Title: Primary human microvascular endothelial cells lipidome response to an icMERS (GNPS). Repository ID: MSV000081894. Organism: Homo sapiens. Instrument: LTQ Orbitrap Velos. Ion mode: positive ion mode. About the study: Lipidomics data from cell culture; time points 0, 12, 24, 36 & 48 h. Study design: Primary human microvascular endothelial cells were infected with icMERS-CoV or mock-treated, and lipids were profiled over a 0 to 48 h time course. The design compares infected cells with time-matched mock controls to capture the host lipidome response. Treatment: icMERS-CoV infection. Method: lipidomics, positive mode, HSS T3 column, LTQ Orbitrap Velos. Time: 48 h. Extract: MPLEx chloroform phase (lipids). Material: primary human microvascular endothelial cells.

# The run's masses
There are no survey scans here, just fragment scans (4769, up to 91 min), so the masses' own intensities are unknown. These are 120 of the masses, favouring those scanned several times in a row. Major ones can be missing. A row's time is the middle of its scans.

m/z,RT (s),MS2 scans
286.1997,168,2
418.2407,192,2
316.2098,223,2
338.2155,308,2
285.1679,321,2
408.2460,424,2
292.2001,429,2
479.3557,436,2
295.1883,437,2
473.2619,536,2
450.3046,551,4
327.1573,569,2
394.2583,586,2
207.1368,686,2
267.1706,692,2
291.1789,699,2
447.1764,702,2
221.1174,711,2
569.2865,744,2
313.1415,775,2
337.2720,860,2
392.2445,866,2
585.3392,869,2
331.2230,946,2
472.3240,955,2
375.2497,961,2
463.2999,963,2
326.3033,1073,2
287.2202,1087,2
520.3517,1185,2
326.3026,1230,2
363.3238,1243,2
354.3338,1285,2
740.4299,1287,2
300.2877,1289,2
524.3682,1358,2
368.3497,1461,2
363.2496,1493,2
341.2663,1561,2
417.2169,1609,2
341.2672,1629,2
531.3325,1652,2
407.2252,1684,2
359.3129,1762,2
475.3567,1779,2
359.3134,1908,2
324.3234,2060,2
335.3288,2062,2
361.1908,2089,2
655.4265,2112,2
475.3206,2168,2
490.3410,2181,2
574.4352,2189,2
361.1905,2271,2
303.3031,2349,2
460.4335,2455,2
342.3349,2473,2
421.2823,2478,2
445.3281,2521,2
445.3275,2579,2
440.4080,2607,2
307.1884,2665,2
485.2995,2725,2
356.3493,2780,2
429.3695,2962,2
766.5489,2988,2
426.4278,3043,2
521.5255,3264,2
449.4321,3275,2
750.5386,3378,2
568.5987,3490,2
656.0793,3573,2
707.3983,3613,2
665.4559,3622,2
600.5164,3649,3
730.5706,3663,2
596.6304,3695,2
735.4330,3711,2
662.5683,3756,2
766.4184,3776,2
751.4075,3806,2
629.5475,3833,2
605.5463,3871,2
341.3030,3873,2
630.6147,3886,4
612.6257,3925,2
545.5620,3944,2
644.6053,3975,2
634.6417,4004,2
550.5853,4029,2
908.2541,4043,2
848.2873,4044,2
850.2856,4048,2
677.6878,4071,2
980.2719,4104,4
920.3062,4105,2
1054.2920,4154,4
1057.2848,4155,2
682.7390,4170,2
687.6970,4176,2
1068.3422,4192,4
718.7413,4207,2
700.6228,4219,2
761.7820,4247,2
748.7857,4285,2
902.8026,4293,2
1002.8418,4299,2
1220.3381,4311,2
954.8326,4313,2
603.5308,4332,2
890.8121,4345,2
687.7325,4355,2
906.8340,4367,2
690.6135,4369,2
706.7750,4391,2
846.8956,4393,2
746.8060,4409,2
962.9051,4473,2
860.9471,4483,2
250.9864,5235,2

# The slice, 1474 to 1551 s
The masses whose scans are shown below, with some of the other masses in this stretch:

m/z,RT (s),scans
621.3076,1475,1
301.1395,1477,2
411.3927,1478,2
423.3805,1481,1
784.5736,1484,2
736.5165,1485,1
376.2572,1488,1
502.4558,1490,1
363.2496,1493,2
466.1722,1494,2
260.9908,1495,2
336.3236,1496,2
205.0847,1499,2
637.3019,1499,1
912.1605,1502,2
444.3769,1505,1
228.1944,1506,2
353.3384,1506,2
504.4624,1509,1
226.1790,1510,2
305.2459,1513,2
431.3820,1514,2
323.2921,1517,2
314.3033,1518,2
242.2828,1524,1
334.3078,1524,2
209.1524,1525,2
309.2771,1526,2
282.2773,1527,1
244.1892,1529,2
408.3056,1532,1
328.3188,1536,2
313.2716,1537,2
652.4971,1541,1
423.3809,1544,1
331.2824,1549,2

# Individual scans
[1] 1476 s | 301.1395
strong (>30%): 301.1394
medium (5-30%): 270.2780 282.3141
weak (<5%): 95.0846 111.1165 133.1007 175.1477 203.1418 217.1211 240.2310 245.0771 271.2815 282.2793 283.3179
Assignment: Tentative composition C16H22NaO4+. This spectrum alone may not be enough to confirm it.

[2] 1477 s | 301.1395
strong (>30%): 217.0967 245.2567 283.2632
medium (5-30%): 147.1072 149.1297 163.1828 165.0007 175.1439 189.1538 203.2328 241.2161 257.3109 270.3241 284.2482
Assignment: Tentative composition C16H22NaO4+.

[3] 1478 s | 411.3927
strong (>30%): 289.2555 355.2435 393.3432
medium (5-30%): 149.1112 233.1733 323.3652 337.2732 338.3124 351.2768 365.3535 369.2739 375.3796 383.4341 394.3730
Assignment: Tentative composition C25H51N2O2+. Another ion of the same compound would help confirm this. Much of the strong signal is not assigned to this ion.

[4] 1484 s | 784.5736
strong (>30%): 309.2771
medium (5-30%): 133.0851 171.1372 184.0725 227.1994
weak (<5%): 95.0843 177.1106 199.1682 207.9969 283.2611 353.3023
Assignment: Ion C40H82NO13+, likely [M+NH4]+ of C40H78O13; structure open. Confidence 0.80.
Chance of each structure for C40H78O13 [M+NH4]+:
- CCCCCCCCC=CCCCCCCCC(=O)OCCOCCOCCOCCOCCOCCOCCOCCOCCOCCOCCO (in silico): 18%
- other: 82%
Peaks:
- 309.2771 C20H37O2+
- 227.1994 C14H27O2+
- 171.1372 C10H19O2+
- 133.0851 C6H13O3+

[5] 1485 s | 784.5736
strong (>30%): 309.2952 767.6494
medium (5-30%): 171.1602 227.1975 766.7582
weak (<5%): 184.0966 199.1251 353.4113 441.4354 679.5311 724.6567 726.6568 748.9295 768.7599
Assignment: Tentative composition C40H82NO13+. This scan alone may not settle the call. Much of the strong signal is not assigned to this ion.

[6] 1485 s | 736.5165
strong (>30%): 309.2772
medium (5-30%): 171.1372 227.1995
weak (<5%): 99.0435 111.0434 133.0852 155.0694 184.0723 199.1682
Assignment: Ion C38H74NO12+, likely [M+NH4]+ of C38H70O12; structure open. Confidence 0.76.
Chance of each structure for C38H70O12 [M+NH4]+:
- CCCCCCCCC=CCCCCCCCC(=O)OCCOCCOCCOCCOCCOCCOCCOC(=O)CCCCC(=O)O (in silico): 20%
- other: 80%
Peaks:
- 309.2772 C20H37O2+
- 227.1995 C14H27O2+
- 171.1372 C10H19O2+

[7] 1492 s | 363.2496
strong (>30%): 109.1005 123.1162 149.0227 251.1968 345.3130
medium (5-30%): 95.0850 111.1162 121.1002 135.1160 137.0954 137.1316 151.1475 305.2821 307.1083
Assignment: Ion C22H35O4+, likely [M+H]+ of C22H34O4; structure open. Confidence 0.75.
Peaks:
- 151.1475 C11H19+
- 149.0227 C8H5O3+
- 137.1316 C10H17+
- 137.0954 C9H13O+
- 135.1160 C10H15+
- 123.1162 C9H15+
- 121.1002 C9H13+
- 111.1162 C8H15+
- 109.1005 C8H13+
- 95.0850 C7H11+

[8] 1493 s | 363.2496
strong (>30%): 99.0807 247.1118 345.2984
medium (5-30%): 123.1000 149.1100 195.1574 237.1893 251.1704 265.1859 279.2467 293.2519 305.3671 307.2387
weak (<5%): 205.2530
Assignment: Composition C22H35O4+; not identified further. This scan alone may not settle the call. Much of the strong signal is not assigned to this ion.

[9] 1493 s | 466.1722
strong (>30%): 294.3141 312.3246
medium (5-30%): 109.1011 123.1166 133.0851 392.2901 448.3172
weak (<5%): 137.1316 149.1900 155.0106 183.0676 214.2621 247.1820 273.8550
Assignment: By mass alone: 133.0851 C6H13O3+, 123.1166 C9H15+, 109.1011 C8H13+. Formula: undetermined. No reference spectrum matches.

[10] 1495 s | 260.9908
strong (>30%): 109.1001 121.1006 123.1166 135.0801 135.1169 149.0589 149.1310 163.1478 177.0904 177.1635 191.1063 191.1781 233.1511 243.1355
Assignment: Formula: undetermined. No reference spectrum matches.

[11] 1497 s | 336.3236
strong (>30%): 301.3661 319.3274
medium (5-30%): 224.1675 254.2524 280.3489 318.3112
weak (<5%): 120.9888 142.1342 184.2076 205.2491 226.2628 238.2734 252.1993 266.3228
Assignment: Composition C22H42NO+; not identified further. This scan alone may not settle the call. Much of the strong signal is not assigned to this ion.

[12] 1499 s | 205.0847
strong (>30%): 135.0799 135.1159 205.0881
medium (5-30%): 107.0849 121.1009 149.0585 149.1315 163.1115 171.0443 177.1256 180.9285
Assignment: Tentative composition C12H13O3+. Confidence 0.71.
Peaks:
- 149.0585 C9H9O2+ (C3H4O lost)
- 135.0799 C9H11O+ (C3H2O2 lost)
- 121.1009 C9H13+ (C3O3 lost)
- 107.0849 C8H11+ (C4H2O3 lost)

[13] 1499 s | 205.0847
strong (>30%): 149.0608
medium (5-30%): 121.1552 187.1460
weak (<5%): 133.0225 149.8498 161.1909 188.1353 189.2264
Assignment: Composition C12H13O3+; not identified further. This scan alone may not settle the call.

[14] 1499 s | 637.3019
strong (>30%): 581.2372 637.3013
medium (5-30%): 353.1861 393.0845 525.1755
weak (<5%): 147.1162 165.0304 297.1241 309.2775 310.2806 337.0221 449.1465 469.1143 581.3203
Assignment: Tentative composition C33H51O8P2+. This scan alone may not settle the call.

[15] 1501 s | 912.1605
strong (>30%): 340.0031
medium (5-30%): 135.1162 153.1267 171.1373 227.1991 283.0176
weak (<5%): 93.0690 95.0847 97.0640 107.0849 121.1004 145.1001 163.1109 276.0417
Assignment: [M+H]+ of C27H44N7O20P3S; best candidate, uncertain: 3-Hydroxy-3-methylglutaryl-CoA, CC(O)(CC(=O)O)CC(=O)SCCNC(=O)CCNC(=O)C(O)C(C)(C)COP(=O)(O)OP(=O)(O)OCC1OC(n2cnc3c(N)ncnc32)C(O)C1OP(=O)(O)O. This scan alone may not settle the call. Confidence 0.57.
Chance of each structure for C27H44N7O20P3S [M+H]+:
- 3-Hydroxy-3-methylglutaryl-CoA, CC(O)(CC(=O)O)CC(=O)SCCNC(=O)CCNC(=O)C(O)C(C)(C)COP(=O)(O)OP(=O)(O)OCC1OC(n2cnc3c(N)ncnc32)C(O)C1OP(=O)(O)O: 57%
- 3-Hydroxyadipyl-CoA, CC(C)(COP(=O)(O)OP(=O)(O)OCC1OC(n2cnc3c(N)ncnc32)C(O)C1OP(=O)(O)O)C(O)C(=O)NCCC(=O)NCCSC(=O)CC(O)CCC(=O)O: 3%
- other: 40%
Peaks:
- 227.1991 C14H27O2+
- 171.1373 C10H19O2+
- 153.1267 C10H17O+
- 135.1162 C10H15+
- 107.0849 C8H11+
- 93.0690 C7H9+

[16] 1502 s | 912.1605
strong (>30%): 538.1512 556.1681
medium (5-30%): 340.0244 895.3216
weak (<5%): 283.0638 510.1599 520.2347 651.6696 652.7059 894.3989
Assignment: [M+H]+ of C27H44N7O20P3S; best candidate, uncertain: 3-Hydroxy-3-methylglutaryl-CoA, CC(O)(CC(=O)O)CC(=O)SCCNC(=O)CCNC(=O)C(O)C(C)(C)COP(=O)(O)OP(=O)(O)OCC1OC(n2cnc3c(N)ncnc32)C(O)C1OP(=O)(O)O. This scan alone may not settle the call. Confidence 0.56.
Chance of each structure for C27H44N7O20P3S [M+H]+:
- 3-Hydroxy-3-methylglutaryl-CoA, CC(O)(CC(=O)O)CC(=O)SCCNC(=O)CCNC(=O)C(O)C(C)(C)COP(=O)(O)OP(=O)(O)OCC1OC(n2cnc3c(N)ncnc32)C(O)C1OP(=O)(O)O: 56%
- 3-Hydroxyadipyl-CoA, CC(C)(COP(=O)(O)OP(=O)(O)OCC1OC(n2cnc3c(N)ncnc32)C(O)C1OP(=O)(O)O)C(O)C(=O)NCCC(=O)NCCSC(=O)CC(O)CCC(=O)O: 3%
- other: 41%

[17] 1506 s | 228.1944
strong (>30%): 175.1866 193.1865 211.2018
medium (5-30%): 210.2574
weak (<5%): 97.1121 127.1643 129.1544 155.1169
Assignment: Tentative composition C13H26NO2+. This scan alone may not settle the call. Much of the strong signal is not assigned to this ion.

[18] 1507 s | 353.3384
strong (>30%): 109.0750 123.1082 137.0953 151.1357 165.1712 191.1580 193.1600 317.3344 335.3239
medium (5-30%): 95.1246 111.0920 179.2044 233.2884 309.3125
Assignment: By mass alone: 137.0953 C9H13O+, 109.0750 C6H9N2+. Formula: undetermined. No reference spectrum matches.

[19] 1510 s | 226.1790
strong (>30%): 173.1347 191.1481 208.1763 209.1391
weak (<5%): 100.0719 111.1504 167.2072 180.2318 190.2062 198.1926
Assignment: Composition C13H24NO2+; not identified further. This scan alone may not settle the call. Much of the strong signal is not assigned to this ion.

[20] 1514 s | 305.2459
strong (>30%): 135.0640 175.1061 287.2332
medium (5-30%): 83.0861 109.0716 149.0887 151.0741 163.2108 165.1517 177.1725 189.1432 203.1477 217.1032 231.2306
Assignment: Tentative composition C20H33O2+. Much of the strong signal is not assigned to this ion.

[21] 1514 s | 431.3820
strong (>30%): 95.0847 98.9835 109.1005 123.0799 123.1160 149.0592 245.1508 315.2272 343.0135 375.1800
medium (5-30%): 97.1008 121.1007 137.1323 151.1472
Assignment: By mass alone: 151.1472 C11H19+, 137.1323 C10H17+, 123.1160 C9H15+, 123.0799 C8H11O+, 121.1007 C9H13+, 109.1005 C8H13+, 97.1008 C7H13+, 95.0847 C7H11+. Formula: undetermined. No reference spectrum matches.

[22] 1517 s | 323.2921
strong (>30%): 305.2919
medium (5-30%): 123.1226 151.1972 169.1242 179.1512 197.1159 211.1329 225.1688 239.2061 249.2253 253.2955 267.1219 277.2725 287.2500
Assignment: Composition C21H39O2+; not identified further. This scan alone may not settle the call. Much of the strong signal is not assigned to this ion.

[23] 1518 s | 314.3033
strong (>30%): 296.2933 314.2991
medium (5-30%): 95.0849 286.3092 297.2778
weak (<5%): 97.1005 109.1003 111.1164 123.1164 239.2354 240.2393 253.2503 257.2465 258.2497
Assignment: C19H39NO2, [M+H]+: Heptadecanoyl Ethanolamide or an isomer (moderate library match). CCCCCCCCCCCCCCCCC(=O)NCCO In shorthand, NAE 17:0. Chain isomers are possible.
Peaks:
- 297.2778 C19H37O2+ (NH3 lost)
- 296.2933 C19H38NO+ (H2O lost)
- 253.2503 C17H33O+ (C2H7NO lost)
- 123.1164 C9H15+
- 111.1164 C8H15+
- 109.1003 C8H13+
- 97.1005 C7H13+
- 95.0849 C7H11+

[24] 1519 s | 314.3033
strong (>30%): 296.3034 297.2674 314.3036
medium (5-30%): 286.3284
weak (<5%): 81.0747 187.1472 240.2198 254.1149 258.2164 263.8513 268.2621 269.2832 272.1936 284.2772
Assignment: Tentative composition C19H40NO2+. Much of the strong signal is not assigned to this ion.

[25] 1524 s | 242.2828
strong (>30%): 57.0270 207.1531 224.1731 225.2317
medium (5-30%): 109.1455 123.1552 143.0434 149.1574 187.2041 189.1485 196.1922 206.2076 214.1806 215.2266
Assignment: Tentative composition C16H36N+. Much of the strong signal is not assigned to this ion.

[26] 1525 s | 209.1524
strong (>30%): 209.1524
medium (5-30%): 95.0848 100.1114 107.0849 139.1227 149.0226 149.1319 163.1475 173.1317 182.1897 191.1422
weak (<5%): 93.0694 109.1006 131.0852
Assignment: Ion C13H21O2+, likely [M+H]+ of C13H20O2; structure open. Confidence 0.75.
Peaks:
- 209.1524 C13H21O2+ (precursor)
- 191.1422 C13H19O+ (H2O lost)
- 173.1317 C13H17+ (2 H2O lost)
- 163.1475 C12H19+ (CH2O2 lost)
- 149.1319 C11H17+ (C2H4O2 lost)
- 131.0852 C10H11+
- 109.1006 C8H13+
- 107.0849 C8H11+
- 95.0848 C7H11+
- 93.0694 C7H9+

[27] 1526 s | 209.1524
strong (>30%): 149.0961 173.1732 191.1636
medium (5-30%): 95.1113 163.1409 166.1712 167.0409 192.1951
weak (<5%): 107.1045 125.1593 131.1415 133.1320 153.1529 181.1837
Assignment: Composition C13H21O2+; not identified further. This scan alone may not settle the call. Much of the strong signal is not assigned to this ion.

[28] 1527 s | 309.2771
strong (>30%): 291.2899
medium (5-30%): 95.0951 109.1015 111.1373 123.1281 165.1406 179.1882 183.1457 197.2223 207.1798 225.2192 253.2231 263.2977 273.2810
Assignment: Tentative composition C20H37O2+. Much of the strong signal is not assigned to this ion.

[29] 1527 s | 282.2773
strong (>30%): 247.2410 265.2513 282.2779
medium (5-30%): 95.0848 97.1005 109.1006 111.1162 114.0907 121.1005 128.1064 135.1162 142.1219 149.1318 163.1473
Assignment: Tentatively the lipid FA 18:1 amide (C18H35NO, [M+H]+). Confidence 0.61.
Peaks:
- 282.2779 C18H36NO+ (precursor)
- 265.2513 C18H33O+ (NH3 lost)
- 247.2410 C18H31+ (H2O + NH3 lost)
- 149.1318 C11H17+
- 142.1219 C8H16NO+
- 135.1162 C10H15+
- 128.1064 C7H14NO+
- 121.1005 C9H13+
- 114.0907 C6H12NO+
- 111.1162 C8H15+
- 109.1006 C8H13+
- 97.1005 C7H13+
- 95.0848 C7H11+

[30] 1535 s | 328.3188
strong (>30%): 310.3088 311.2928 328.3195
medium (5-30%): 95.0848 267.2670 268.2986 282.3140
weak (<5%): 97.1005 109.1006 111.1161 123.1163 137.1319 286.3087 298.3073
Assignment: Tentatively NAE 18:0, CCCCCCCCCCCCCCCCCC(=O)NCCO or a related isomer (C20H41NO2, [M+H]+). Confidence 0.69. Likely class: Organonitrogen compounds.
Peaks:
- 328.3195 C20H42NO2+ (precursor)
- 311.2928 C20H39O2+ (NH3 lost)
- 310.3088 C20H40NO+ (H2O lost)
- 286.3087 C18H40NO+ (C2H2O lost)
- 282.3140 C19H40N+ (CH2O2 lost)
- 268.2986 C18H38N+ (C2H4O2 lost)
- 267.2670 C18H35O+ (C2H7NO lost)
- 123.1163 C9H15+
- 111.1161 C8H15+
- 109.1006 C8H13+
- 97.1005 C7H13+
- 95.0848 C7H11+

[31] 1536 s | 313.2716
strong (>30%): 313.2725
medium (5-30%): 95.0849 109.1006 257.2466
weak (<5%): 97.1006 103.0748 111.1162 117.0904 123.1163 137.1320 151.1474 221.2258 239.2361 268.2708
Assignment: Composition C19H37O3+; not identified further. Confidence 1.00.
Peaks:
- 313.2725 C19H37O3+ (precursor)
- 257.2466 C16H33O2+ (C3H4O lost)
- 239.2361 C16H31O+ (C3H6O2 lost)
- 221.2258 C16H29+ (C3H8O3 lost)
- 151.1474 C11H19+
- 137.1320 C10H17+
- 123.1163 C9H15+
- 117.0904 C6H13O2+
- 111.1162 C8H15+
- 109.1006 C8H13+
- 103.0748 C5H11O2+
- 97.1006 C7H13+
- 95.0849 C7H11+

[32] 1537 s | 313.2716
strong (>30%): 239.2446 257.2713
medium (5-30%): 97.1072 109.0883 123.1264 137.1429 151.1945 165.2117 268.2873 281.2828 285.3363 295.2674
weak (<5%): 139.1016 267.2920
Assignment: Composition C19H37O3+; not identified further. This scan alone may not settle the call.

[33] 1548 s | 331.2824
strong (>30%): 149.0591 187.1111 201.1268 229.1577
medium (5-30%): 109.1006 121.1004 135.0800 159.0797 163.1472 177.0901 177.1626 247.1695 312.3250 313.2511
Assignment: Ion C19H39O4+, likely [M+H]+ of C19H38O4; structure open.

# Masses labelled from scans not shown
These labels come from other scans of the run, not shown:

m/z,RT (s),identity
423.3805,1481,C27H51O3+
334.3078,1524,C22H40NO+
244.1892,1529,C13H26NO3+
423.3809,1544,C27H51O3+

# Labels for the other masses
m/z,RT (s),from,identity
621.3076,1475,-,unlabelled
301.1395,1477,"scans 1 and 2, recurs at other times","tentatively C16H22NaO4+ (perhaps background, or a peak's tail)"
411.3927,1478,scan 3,tentatively C25H51N2O2+ (the spectrum may be mixed)
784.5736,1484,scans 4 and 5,probably C40H78O13 [M+NH4]+
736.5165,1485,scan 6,probably C38H70O12 [M+NH4]+
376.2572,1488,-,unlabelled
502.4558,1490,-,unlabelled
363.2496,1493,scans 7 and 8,probably C22H34O4 [M+H]+
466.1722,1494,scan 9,unlabelled
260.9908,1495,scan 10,unlabelled
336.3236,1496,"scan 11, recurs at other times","probably C22H42NO+ (the spectrum may be mixed) (perhaps background, or a peak's tail)"
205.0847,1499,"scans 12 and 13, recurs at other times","tentatively C12H13O3+ (perhaps background, or a peak's tail)"
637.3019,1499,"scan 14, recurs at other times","tentatively C33H51O8P2+ (perhaps background, or a peak's tail)"
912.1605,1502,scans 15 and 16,"tentatively 3-Hydroxy-3-methylglutaryl-CoA, C27H44N7O20P3S [M+H]+"
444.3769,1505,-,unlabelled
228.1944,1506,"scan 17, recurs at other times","tentatively C13H26NO2+ (the spectrum may be mixed) (perhaps background, or a peak's tail)"
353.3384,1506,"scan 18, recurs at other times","unlabelled (perhaps background, or a peak's tail)"
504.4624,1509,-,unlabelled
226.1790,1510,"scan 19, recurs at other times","probably C13H24NO2+ (the spectrum may be mixed) (perhaps background, or a peak's tail)"
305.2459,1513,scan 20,tentatively C20H33O2+ (the spectrum may be mixed)
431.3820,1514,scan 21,unlabelled
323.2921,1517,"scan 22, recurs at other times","probably C21H39O2+ (the spectrum may be mixed) (perhaps background, or a peak's tail)"
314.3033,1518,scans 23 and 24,"tentatively Heptadecanoyl Ethanolamide or an isomer, C19H39NO2 [M+H]+"
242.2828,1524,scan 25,tentatively C16H36N+ (the spectrum may be mixed)
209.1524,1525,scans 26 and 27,probably C13H20O2 [M+H]+
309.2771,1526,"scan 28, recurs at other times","tentatively C20H37O2+ (the spectrum may be mixed) (perhaps background, or a peak's tail)"
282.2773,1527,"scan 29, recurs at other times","tentatively FA 18:1 amide, C18H35NO [M+H]+, usually a lab contaminant (perhaps background, or a peak's tail)"
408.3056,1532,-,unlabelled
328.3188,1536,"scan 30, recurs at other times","tentatively NAE 18:0 or an isomer, C20H41NO2 [M+H]+ (perhaps background, or a peak's tail)"
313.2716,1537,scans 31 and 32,C19H37O3+
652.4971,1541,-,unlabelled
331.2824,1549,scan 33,probably C19H38O4 [M+H]+